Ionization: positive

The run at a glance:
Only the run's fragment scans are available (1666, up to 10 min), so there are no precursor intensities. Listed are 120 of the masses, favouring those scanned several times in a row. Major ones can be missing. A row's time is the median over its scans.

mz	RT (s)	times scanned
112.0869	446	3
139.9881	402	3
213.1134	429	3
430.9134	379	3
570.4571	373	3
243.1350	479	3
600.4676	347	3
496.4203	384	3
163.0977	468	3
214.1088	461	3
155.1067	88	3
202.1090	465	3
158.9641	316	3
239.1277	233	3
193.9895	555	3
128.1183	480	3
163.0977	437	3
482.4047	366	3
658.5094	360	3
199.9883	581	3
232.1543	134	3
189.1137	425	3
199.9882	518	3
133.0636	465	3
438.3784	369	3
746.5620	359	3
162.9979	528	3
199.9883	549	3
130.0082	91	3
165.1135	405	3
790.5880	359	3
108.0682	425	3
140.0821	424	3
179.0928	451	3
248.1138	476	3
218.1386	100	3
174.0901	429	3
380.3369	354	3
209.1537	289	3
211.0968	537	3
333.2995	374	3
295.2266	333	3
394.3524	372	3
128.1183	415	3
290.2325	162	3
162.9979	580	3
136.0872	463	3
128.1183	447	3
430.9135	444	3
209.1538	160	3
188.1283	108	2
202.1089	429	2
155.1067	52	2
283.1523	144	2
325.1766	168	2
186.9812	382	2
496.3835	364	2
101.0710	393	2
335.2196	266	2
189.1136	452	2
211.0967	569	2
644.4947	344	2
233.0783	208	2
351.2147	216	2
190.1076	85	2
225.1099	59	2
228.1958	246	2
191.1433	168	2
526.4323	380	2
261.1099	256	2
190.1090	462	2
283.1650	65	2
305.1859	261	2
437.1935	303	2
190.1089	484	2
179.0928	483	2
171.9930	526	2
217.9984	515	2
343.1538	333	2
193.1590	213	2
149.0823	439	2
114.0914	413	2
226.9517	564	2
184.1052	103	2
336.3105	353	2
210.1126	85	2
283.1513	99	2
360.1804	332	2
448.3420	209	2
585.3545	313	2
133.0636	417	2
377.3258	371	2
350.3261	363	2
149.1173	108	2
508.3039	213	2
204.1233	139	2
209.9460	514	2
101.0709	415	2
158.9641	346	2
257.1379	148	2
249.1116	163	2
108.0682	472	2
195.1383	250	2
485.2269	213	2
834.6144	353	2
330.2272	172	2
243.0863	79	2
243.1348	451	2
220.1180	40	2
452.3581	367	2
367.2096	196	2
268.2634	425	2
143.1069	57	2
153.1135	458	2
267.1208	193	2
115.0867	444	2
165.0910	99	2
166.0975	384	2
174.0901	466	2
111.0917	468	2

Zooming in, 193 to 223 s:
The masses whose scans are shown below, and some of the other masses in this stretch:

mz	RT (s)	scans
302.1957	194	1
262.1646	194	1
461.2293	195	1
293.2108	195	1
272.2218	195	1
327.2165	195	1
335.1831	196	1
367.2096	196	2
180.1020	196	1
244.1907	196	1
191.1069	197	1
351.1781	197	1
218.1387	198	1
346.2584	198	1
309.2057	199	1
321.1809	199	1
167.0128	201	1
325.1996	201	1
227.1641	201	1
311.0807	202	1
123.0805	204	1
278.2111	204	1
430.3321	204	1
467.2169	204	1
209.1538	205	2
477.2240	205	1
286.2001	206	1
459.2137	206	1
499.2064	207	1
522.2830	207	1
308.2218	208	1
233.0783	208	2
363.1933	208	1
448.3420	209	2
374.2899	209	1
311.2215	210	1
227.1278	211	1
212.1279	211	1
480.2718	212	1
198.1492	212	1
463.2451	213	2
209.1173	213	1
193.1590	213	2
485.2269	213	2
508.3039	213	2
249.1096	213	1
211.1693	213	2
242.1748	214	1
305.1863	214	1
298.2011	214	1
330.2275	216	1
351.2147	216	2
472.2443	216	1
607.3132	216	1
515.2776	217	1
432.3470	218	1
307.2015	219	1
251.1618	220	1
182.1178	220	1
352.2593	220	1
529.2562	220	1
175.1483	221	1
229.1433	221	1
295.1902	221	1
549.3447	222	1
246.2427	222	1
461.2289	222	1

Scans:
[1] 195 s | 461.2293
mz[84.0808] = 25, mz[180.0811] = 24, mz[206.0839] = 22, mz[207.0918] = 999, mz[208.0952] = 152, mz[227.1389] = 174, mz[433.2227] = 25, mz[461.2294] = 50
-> The ion is C25H29N6O3+. (p = 0.97).
Annotated peaks:
461.2294 = C25H29N6O3+ precursor
227.1389 = C11H19N2O3+
207.0918 = C14H11N2+

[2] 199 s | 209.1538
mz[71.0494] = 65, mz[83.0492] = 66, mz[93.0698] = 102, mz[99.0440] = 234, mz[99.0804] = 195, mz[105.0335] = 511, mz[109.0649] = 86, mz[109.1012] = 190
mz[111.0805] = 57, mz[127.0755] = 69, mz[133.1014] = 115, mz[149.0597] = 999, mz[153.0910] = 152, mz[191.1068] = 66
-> C13H21O2+; most likely C13H20O2 as [M+H]+. No structure assigned. (p = 0.89).
Annotated peaks:
153.0910 = C9H13O2+
133.1014 = C10H13+
127.0755 = C7H11O2+
111.0805 = C7H11O+
109.1012 = C8H13+
109.0649 = C7H9O+
105.0335 = C7H5O+
99.0804 = C6H11O+
99.0440 = C5H7O2+
93.0698 = C7H9+
83.0492 = C5H7O+
71.0494 = C4H7O+

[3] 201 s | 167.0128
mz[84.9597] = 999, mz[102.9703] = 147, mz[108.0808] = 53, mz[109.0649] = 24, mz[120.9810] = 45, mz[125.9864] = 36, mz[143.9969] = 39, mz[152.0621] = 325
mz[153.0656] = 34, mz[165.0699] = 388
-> Probably not a sample metabolite as such: calcium adduct ion, CaC5H7N2O2+. A better scan would help confirm this. (p = 0.84)

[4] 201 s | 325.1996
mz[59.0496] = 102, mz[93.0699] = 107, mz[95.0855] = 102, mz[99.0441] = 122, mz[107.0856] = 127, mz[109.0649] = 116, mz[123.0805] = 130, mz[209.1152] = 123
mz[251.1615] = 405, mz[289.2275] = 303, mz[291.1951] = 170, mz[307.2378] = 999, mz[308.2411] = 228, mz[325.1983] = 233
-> Tentative composition C18H29O5+. A better scan would help confirm this.

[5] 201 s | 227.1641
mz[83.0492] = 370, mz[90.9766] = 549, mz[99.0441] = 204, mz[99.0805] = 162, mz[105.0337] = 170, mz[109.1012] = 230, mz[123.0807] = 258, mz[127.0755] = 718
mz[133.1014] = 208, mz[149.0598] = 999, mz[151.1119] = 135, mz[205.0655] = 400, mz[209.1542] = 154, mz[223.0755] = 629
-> C13H23O3+; most likely C13H22O3 as [M+H]+. No structure assigned. (p = 0.94).
Annotated peaks:
209.1542 = C13H21O2+
151.1119 = C10H15O+
133.1014 = C10H13+
127.0755 = C7H11O2+
123.0807 = C8H11O+
109.1012 = C8H13+
105.0337 = C7H5O+
99.0805 = C6H11O+
99.0441 = C5H7O2+
83.0492 = C5H7O+

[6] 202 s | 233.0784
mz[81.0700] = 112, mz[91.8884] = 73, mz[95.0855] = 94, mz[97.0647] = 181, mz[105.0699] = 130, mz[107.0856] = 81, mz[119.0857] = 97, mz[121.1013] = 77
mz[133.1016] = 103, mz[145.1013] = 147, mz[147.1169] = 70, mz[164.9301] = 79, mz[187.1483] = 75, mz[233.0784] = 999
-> C11H14NaO4+; most likely C11H14O4 as [M+Na]+. No structure assigned. (p = 0.93).
Annotated peaks:
233.0784 = C11H14NaO4+ precursor
121.1013 = C9H13+
119.0857 = C9H11+
107.0856 = C8H11+
105.0699 = C8H9+
97.0647 = C6H9O+
95.0855 = C7H11+
81.0700 = C6H9+

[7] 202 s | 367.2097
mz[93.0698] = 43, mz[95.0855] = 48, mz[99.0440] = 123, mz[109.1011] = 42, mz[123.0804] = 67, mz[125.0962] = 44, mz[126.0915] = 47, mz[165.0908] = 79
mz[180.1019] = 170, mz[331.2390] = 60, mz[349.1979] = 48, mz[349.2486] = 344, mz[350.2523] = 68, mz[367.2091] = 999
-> Tentative composition C18H32NaO6+. A better scan would help confirm this.

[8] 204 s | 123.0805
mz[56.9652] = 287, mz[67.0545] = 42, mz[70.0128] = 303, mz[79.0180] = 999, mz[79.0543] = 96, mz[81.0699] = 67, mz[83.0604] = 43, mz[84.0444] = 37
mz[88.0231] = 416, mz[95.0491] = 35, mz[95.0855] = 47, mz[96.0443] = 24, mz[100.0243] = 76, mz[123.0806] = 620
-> C8H11O+; most likely C8H10O as [M+H]+. No structure assigned.

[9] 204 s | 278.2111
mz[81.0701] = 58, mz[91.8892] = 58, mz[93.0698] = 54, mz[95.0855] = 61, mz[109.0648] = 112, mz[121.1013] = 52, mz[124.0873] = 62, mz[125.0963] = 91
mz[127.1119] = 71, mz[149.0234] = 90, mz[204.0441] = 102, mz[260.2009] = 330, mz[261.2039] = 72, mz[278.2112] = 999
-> The ion is C17H28NO2+. (p = 0.98).
Annotated peaks:
278.2112 = C17H28NO2+ precursor
260.2009 = C17H26NO+
127.1119 = C8H15O+
125.0963 = C8H13O+
121.1013 = C9H13+
109.0648 = C7H9O+
95.0855 = C7H11+
93.0698 = C7H9+
81.0701 = C6H9+

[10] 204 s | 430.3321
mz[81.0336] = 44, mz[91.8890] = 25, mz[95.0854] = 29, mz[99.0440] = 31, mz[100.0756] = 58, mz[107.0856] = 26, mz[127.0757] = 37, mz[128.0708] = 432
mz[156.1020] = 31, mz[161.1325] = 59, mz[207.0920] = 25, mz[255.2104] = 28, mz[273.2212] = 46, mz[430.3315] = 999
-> C27H44NO3+; most likely C27H43NO3 as [M+H]+. No structure assigned. (p = 0.88).
Annotated peaks:
430.3315 = C27H44NO3+ precursor
273.2212 = C19H29O+
255.2104 = C19H27+
161.1325 = C12H17+
156.1020 = C8H14NO2+
128.0708 = C6H10NO2+
127.0757 = C7H11O2+
107.0856 = C8H11+
100.0756 = C5H10NO+
99.0440 = C5H7O2+
95.0854 = C7H11+
81.0336 = C5H5O+

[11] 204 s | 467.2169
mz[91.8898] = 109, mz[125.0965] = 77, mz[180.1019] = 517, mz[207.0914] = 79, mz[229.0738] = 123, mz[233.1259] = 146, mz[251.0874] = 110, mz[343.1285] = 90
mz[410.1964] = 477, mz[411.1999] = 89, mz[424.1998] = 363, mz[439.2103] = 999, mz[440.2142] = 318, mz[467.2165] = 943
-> Tentative composition C25H28N6NaO2+. Another ion of the same compound would help confirm this.

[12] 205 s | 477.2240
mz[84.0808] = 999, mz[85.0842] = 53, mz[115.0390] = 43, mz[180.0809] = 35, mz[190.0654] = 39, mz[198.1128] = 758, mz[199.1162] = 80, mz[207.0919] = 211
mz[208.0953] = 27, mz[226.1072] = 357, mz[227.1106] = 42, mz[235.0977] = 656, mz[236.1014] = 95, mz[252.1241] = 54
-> Tentative composition C25H29N6O4+. (p = 0.83).
Annotated peaks:
235.0977 = C14H11N4+
226.1072 = C11H16NO4+
207.0919 = C14H11N2+
198.1128 = C10H16NO3+
115.0390 = C5H7O3+
84.0808 = C5H10N+

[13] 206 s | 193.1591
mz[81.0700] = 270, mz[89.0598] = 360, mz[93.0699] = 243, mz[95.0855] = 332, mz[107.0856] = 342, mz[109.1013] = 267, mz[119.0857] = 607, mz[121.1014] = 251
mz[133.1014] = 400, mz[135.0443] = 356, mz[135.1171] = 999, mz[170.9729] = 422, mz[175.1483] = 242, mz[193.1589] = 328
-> C13H21O+; most likely C13H20O as [M+H]+. No structure assigned. (p = 0.74).
Annotated peaks:
193.1589 = C13H21O+ precursor
175.1483 = C13H19+
135.1171 = C10H15+
133.1014 = C10H13+
121.1014 = C9H13+
119.0857 = C9H11+
109.1013 = C8H13+
107.0856 = C8H11+
95.0855 = C7H11+
93.0699 = C7H9+
81.0700 = C6H9+
Possible structures for C13H20O [M+H]+ (probability):
Ionone, CC(=O)C=CC1C(C)=CCCC1(C)C: 9%
1-(3-methyl-6-prop-1-en-2-ylcyclohex-2-en-1-yl)propan-2-one, C=C(C)C1CCC(C)=CC1CC(C)=O: 5%
pseudoionone, CC(=O)C=CC=C(C)CCC=C(C)C: 4%
something else: 82%

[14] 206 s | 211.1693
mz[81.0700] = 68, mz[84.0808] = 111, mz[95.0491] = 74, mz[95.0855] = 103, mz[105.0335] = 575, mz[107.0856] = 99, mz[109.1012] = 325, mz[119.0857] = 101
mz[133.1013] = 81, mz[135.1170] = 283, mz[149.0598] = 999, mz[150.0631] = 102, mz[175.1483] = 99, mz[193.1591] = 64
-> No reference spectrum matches. No confident formula. By mass alone: 135.1170 C10H15+, 109.1012 C8H13+, 107.0856 C8H11+, 95.0855 C7H11+, 95.0491 C6H7O+, 81.0700 C6H9+.

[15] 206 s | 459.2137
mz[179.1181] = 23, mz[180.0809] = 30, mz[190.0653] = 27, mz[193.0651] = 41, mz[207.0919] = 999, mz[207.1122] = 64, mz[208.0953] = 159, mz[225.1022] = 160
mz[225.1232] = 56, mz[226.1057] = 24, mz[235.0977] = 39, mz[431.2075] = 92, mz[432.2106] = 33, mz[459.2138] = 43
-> [M+H]+ of C25H26N6O3; best candidate, uncertain: CCCCc1nc(C)c(CC(=O)O)c(=O)n1Cc1ccc(-c2ccccc2-c2nn[nH]n2)cc1. (p = 0.54). Likely class: Benzene and substituted derivatives.
Annotated peaks:
459.2138 = C25H27N6O3+ precursor
225.1232 = C11H17N2O3+
225.1022 = C14H13N2O+
207.1122 = C11H15N2O2+
207.0919 = C14H11N2+
193.0651 = C14H9O+
Possible structures for C25H26N6O3 [M+H]+ (probability):
CCCCc1nc(C)c(CC(=O)O)c(=O)n1Cc1ccc(-c2ccccc2-c2nn[nH]n2)cc1: 54%
CC(O)CCC1=NC2(CCC(=O)C2)C(=O)N1Cc1ccc(-c2ccccc2-c2nn[nH]n2)cc1 (in silico): 3%
something else: 43%

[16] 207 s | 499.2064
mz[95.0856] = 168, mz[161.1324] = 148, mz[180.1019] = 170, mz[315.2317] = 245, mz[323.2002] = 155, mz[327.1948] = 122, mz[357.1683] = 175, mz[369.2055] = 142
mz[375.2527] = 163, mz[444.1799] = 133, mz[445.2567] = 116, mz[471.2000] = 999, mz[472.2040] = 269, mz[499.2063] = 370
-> Tentative composition C25H28N6NaO4+. Another ion of the same compound would help confirm this.

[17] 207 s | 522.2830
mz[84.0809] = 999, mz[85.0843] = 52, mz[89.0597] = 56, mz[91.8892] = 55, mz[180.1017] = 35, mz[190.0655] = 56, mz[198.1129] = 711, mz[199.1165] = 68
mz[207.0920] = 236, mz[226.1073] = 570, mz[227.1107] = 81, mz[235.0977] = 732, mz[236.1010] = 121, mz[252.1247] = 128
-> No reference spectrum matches. No confident formula. By mass alone: 89.0597 C4H9O2+, 84.0809 C5H10N+.

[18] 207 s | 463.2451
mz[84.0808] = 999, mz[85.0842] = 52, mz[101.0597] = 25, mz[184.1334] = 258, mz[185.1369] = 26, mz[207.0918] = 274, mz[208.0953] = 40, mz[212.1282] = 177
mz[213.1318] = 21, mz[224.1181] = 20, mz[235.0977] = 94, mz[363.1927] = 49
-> C25H31N6O3+; most likely C25H30N6O3 as [M+H]+. No structure assigned. (p = 0.83).
Annotated peaks:
363.1927 = C20H23N6O+
235.0977 = C14H11N4+
212.1282 = C11H18NO3+
207.0918 = C14H11N2+
184.1334 = C10H18NO2+
84.0808 = C5H10N+

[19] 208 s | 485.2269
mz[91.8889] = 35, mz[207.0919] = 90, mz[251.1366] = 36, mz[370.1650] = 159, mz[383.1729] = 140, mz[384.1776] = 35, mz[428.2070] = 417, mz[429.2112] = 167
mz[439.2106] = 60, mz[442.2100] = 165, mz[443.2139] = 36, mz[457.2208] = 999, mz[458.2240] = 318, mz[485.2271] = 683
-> Comes out with scan 18, and the two masses fit one molecule, C25H30N6O3, as [M+H]+ there and [M+Na]+ here. The ion is then C25H30N6NaO3+.

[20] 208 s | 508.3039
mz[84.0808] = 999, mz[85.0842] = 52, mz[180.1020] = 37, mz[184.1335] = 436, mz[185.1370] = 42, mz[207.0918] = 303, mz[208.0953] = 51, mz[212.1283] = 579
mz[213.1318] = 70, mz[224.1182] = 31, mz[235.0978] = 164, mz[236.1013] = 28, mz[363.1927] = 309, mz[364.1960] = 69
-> Tentative composition C27H38N7O3+. (p = 0.51).
Annotated peaks:
363.1927 = C20H23N6O+
235.0978 = C14H11N4+
212.1283 = C11H18NO3+
207.0918 = C14H11N2+
184.1335 = C10H18NO2+
84.0808 = C5H10N+

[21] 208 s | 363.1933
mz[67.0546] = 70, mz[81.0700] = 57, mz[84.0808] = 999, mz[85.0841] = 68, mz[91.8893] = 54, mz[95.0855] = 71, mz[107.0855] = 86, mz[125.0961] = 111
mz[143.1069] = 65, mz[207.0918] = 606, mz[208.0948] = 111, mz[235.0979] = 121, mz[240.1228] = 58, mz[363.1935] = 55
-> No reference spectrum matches. No confident formula. By mass alone: 143.1069 C8H15O2+, 125.0961 C8H13O+, 107.0855 C8H11+, 95.0855 C7H11+, 84.0808 C5H10N+, 81.0700 C6H9+, 67.0546 C5H7+.

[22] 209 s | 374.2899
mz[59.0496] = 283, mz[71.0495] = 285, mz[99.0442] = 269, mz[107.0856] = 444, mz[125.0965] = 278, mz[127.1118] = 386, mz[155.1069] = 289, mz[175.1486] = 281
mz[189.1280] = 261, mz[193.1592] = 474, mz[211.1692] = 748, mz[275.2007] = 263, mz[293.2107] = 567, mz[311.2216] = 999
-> C20H40NO5+; most likely C20H36O5 as [M+NH4]+. No structure assigned. A better scan would help confirm this. (p = 0.82).
Annotated peaks:
311.2216 = C18H31O4+
293.2107 = C18H29O3+
275.2007 = C18H27O2+
211.1692 = C13H23O2+
193.1592 = C13H21O+
189.1280 = C13H17O+
175.1486 = C13H19+
155.1069 = C9H15O2+
127.1118 = C8H15O+
125.0965 = C8H13O+
107.0856 = C8H11+
99.0442 = C5H7O2+
71.0495 = C4H7O+
59.0496 = C3H7O+

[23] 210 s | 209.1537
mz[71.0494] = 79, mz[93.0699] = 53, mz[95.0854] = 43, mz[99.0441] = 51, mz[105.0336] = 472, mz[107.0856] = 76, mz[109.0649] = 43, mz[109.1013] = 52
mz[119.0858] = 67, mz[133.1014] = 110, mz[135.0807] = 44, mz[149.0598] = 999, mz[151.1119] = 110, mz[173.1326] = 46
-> Appears at about the same time as scan 5, and the two masses fit one molecule, C13H22O3, as [M+H]+ there and [M+H-H2O]+ here. That would make the ion C13H21O2+.

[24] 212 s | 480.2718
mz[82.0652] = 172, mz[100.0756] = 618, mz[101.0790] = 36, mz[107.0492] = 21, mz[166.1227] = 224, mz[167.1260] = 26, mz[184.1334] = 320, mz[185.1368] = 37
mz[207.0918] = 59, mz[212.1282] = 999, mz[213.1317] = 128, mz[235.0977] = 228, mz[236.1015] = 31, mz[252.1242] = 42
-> Appears at about the same time as scan 18, and together they fit one molecule, C25H30N6O3, as [M+H]+ there and [M+NH4]+ here. The ion is then C25H34N7O3+.
Annotated peaks:
252.1242 = C14H14N5+
235.0977 = C14H11N4+
212.1282 = C11H18NO3+
207.0918 = C14H11N2+
184.1334 = C10H18NO2+
166.1227 = C10H16NO+
100.0756 = C5H10NO+
82.0652 = C5H8N+

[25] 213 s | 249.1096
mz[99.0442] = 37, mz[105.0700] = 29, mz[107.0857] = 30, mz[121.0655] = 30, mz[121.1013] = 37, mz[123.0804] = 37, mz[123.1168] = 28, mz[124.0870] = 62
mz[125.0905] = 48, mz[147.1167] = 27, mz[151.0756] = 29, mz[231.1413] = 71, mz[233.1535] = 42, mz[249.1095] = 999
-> Tentative composition C12H18NaO4+. A better scan would help confirm this. (p = 0.78).
Annotated peaks:
249.1095 = C12H18NaO4+ precursor
151.0756 = C9H11O2+
147.1167 = C11H15+
123.1168 = C9H15+
123.0804 = C8H11O+
121.1013 = C9H13+
121.0655 = C8H9O+
107.0857 = C8H11+
105.0700 = C8H9+
99.0442 = C5H7O2+

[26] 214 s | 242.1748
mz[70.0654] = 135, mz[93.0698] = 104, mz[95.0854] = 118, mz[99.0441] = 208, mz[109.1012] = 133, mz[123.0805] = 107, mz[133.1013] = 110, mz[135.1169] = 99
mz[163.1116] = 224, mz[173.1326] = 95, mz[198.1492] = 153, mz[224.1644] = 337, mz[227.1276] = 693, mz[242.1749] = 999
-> Tentative composition C13H24NO3+. (p = 0.84).
Annotated peaks:
242.1749 = C13H24NO3+ precursor
224.1644 = C13H22NO2+
198.1492 = C11H20NO2+
163.1116 = C11H15O+
135.1169 = C10H15+
133.1013 = C10H13+
123.0805 = C8H11O+
109.1012 = C8H13+
99.0441 = C5H7O2+
95.0854 = C7H11+
93.0698 = C7H9+
70.0654 = C4H8N+

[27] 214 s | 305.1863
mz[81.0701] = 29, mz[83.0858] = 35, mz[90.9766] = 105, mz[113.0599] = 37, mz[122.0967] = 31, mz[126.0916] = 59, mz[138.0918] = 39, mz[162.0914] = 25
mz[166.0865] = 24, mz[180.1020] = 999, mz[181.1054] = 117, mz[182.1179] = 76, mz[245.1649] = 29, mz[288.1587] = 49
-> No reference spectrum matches. Formula candidates: C17H25N2O3+ 0.89. If right, neutral C17H24N2O3, [M+H]+. If C17H25N2O3+: fragment formulas: 288.1587 C17H22NO3+, 182.1179 C10H16NO2+, 180.1020 C10H14NO2+, 126.0916 C7H12NO+.

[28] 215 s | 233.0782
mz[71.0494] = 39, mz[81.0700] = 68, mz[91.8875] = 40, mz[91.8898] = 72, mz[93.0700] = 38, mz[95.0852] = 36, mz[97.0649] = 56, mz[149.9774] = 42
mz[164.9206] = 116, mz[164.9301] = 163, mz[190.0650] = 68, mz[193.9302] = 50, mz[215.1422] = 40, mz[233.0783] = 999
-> Tentative composition C11H14NaO4+. A better scan would help confirm this.

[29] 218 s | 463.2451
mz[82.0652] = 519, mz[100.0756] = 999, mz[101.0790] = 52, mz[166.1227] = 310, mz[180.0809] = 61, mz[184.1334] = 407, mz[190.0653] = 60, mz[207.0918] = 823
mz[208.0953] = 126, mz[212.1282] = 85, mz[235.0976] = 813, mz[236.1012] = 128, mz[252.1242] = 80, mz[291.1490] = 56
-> C25H31N6O3+; most likely C25H30N6O3 as [M+H]+. No structure assigned. (p = 0.97).
Annotated peaks:
291.1490 = C19H19N2O+
252.1242 = C14H14N5+
235.0976 = C14H11N4+
212.1282 = C11H18NO3+
207.0918 = C14H11N2+
190.0653 = C14H8N+
184.1334 = C10H18NO2+
180.0809 = C13H10N+
166.1227 = C10H16NO+
100.0756 = C5H10NO+
82.0652 = C5H8N+

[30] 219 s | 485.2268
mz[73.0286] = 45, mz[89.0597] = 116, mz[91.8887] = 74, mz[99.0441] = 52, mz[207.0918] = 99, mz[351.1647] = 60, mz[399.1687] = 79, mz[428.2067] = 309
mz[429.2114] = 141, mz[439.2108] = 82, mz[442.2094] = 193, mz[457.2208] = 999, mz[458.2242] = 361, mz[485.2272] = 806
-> Comes out with scan 18, and together they fit one molecule, C25H30N6O3, as [M+H]+ there and [M+Na]+ here. The ion is then C25H30N6NaO3+.

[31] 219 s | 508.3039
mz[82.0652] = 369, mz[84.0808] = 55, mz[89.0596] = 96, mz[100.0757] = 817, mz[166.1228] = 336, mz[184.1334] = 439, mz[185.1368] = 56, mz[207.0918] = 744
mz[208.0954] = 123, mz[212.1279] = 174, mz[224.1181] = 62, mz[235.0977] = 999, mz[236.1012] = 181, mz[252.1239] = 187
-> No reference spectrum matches. No confident formula. By mass alone: 166.1228 C10H16NO+, 100.0757 C5H10NO+, 89.0596 C4H9O2+, 84.0808 C5H10N+, 82.0652 C5H8N+.

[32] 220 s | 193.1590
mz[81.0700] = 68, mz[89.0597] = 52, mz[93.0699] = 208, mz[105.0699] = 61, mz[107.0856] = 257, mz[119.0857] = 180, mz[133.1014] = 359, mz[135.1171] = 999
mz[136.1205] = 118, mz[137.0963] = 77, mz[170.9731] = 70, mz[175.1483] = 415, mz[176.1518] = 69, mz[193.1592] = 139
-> C13H21O+; most likely C13H20O as [M+H]+. No structure assigned. (p = 0.79).
Annotated peaks:
193.1592 = C13H21O+ precursor
175.1483 = C13H19+
137.0963 = C9H13O+
135.1171 = C10H15+
133.1014 = C10H13+
119.0857 = C9H11+
107.0856 = C8H11+
105.0699 = C8H9+
93.0699 = C7H9+
81.0700 = C6H9+
Possible structures for C13H20O [M+H]+ (probability):
Ionone, CC(=O)C=CC1C(C)=CCCC1(C)C: 10%
1-(3-methyl-6-prop-1-en-2-ylcyclohex-2-en-1-yl)propan-2-one, C=C(C)C1CCC(C)=CC1CC(C)=O: 5%
pseudoionone, CC(=O)C=CC=C(C)CCC=C(C)C: 4%
something else: 81%

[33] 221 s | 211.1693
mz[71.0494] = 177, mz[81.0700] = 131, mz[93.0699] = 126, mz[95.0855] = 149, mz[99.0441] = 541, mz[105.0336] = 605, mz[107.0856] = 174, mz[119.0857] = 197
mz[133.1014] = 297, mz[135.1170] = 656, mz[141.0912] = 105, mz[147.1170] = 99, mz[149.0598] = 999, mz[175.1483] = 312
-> C13H23O2+; most likely C13H22O2 as [M+H]+. No structure assigned. (p = 0.99).
Annotated peaks:
175.1483 = C13H19+
147.1170 = C11H15+
141.0912 = C8H13O2+
135.1170 = C10H15+
133.1014 = C10H13+
107.0856 = C8H11+
99.0441 = C5H7O2+
95.0855 = C7H11+
93.0699 = C7H9+
81.0700 = C6H9+
71.0494 = C4H7O+

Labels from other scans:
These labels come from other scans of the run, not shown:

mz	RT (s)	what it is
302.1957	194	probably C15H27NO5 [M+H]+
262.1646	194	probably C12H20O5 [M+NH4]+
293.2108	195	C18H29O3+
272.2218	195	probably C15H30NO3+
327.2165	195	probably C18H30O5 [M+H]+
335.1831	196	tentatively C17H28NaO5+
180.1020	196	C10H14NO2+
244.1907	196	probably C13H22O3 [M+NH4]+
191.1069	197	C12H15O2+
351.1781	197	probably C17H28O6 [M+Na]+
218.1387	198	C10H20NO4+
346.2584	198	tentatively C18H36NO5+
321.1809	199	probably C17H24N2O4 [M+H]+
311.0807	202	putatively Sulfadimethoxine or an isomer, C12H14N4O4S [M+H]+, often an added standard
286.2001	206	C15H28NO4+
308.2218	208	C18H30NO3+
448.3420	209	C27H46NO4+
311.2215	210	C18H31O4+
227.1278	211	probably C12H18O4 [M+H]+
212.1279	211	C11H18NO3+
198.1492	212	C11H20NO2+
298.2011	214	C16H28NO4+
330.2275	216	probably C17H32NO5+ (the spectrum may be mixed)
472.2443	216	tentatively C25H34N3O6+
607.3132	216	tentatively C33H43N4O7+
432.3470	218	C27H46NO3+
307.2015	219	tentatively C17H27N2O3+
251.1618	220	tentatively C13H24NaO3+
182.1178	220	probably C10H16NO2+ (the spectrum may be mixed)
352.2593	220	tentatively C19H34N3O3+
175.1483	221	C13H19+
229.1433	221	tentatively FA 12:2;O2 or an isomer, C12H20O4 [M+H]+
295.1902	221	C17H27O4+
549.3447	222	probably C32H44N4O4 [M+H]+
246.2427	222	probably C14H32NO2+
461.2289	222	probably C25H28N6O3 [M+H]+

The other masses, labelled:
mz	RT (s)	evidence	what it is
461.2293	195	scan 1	C25H29N6O3+
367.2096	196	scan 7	tentatively C18H32NaO6+
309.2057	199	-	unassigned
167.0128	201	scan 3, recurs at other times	probably a calcium adduct ion (perhaps background, or a peak's tail)
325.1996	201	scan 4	tentatively C18H29O5+
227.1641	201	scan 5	probably C13H22O3 [M+H]+
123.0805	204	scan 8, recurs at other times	probably C8H10O [M+H]+ (perhaps background, or a peak's tail)
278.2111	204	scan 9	C17H28NO2+
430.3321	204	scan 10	probably C27H43NO3 [M+H]+
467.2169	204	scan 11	tentatively C25H28N6NaO2+
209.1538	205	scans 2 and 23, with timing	probably [M+H-H2O]+ of the molecule that gives 227.1641 (C13H22O3)
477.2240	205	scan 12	tentatively C25H29N6O4+
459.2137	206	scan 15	tentatively CCCCc1nc(C)c(CC(=O)O)c(=O)n1Cc1ccc(-c2ccccc2-c2nn[nH]n2)cc1, C25H26N6O3 [M+H]+
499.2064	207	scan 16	tentatively C25H28N6NaO4+
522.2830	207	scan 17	unassigned
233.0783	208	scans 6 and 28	probably C11H14O4 [M+Na]+
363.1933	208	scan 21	unassigned
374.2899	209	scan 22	probably C20H36O5 [M+NH4]+
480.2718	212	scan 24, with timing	probably [M+NH4]+ of the molecule that gives 463.2451 (C25H30N6O3)
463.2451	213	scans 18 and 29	probably C25H30N6O3 [M+H]+
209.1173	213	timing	probably [M+H-H2O]+ of the molecule that gives 227.1278 (C12H18O4)
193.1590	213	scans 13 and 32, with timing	probably [M+H-H2O]+ of the molecule that gives 211.1693 (C13H22O2)
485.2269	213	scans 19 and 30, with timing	probably [M+Na]+ of the molecule that gives 463.2451 (C25H30N6O3)
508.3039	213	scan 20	tentatively C27H38N7O3+
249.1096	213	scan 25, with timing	probably [M+Na]+ of the molecule that gives 227.1278 (C12H18O4)
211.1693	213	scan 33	probably C13H22O2 [M+H]+
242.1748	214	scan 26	tentatively C13H24NO3+
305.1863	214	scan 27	unassigned
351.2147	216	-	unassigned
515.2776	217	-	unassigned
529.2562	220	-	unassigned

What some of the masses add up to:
- At 201 s, 2 masses probably come from one molecule, C13H22O3: 227.1641 [M+H]+ and 209.1538 [M+H-H2O]+.
- At 211 s, 3 masses probably come from one molecule, C12H18O4: 227.1278 [M+H]+, 249.1096 [M+Na]+ and 209.1173 [M+H-H2O]+.
- At 213 s, 3 masses probably come from one molecule, C25H30N6O3: 463.2451 [M+H]+, 485.2269 [M+Na]+ and 480.2718 [M+NH4]+.
- At 213 s, 2 masses probably come from one molecule, C13H22O2: 211.1693 [M+H]+ and 193.1590 [M+H-H2O]+.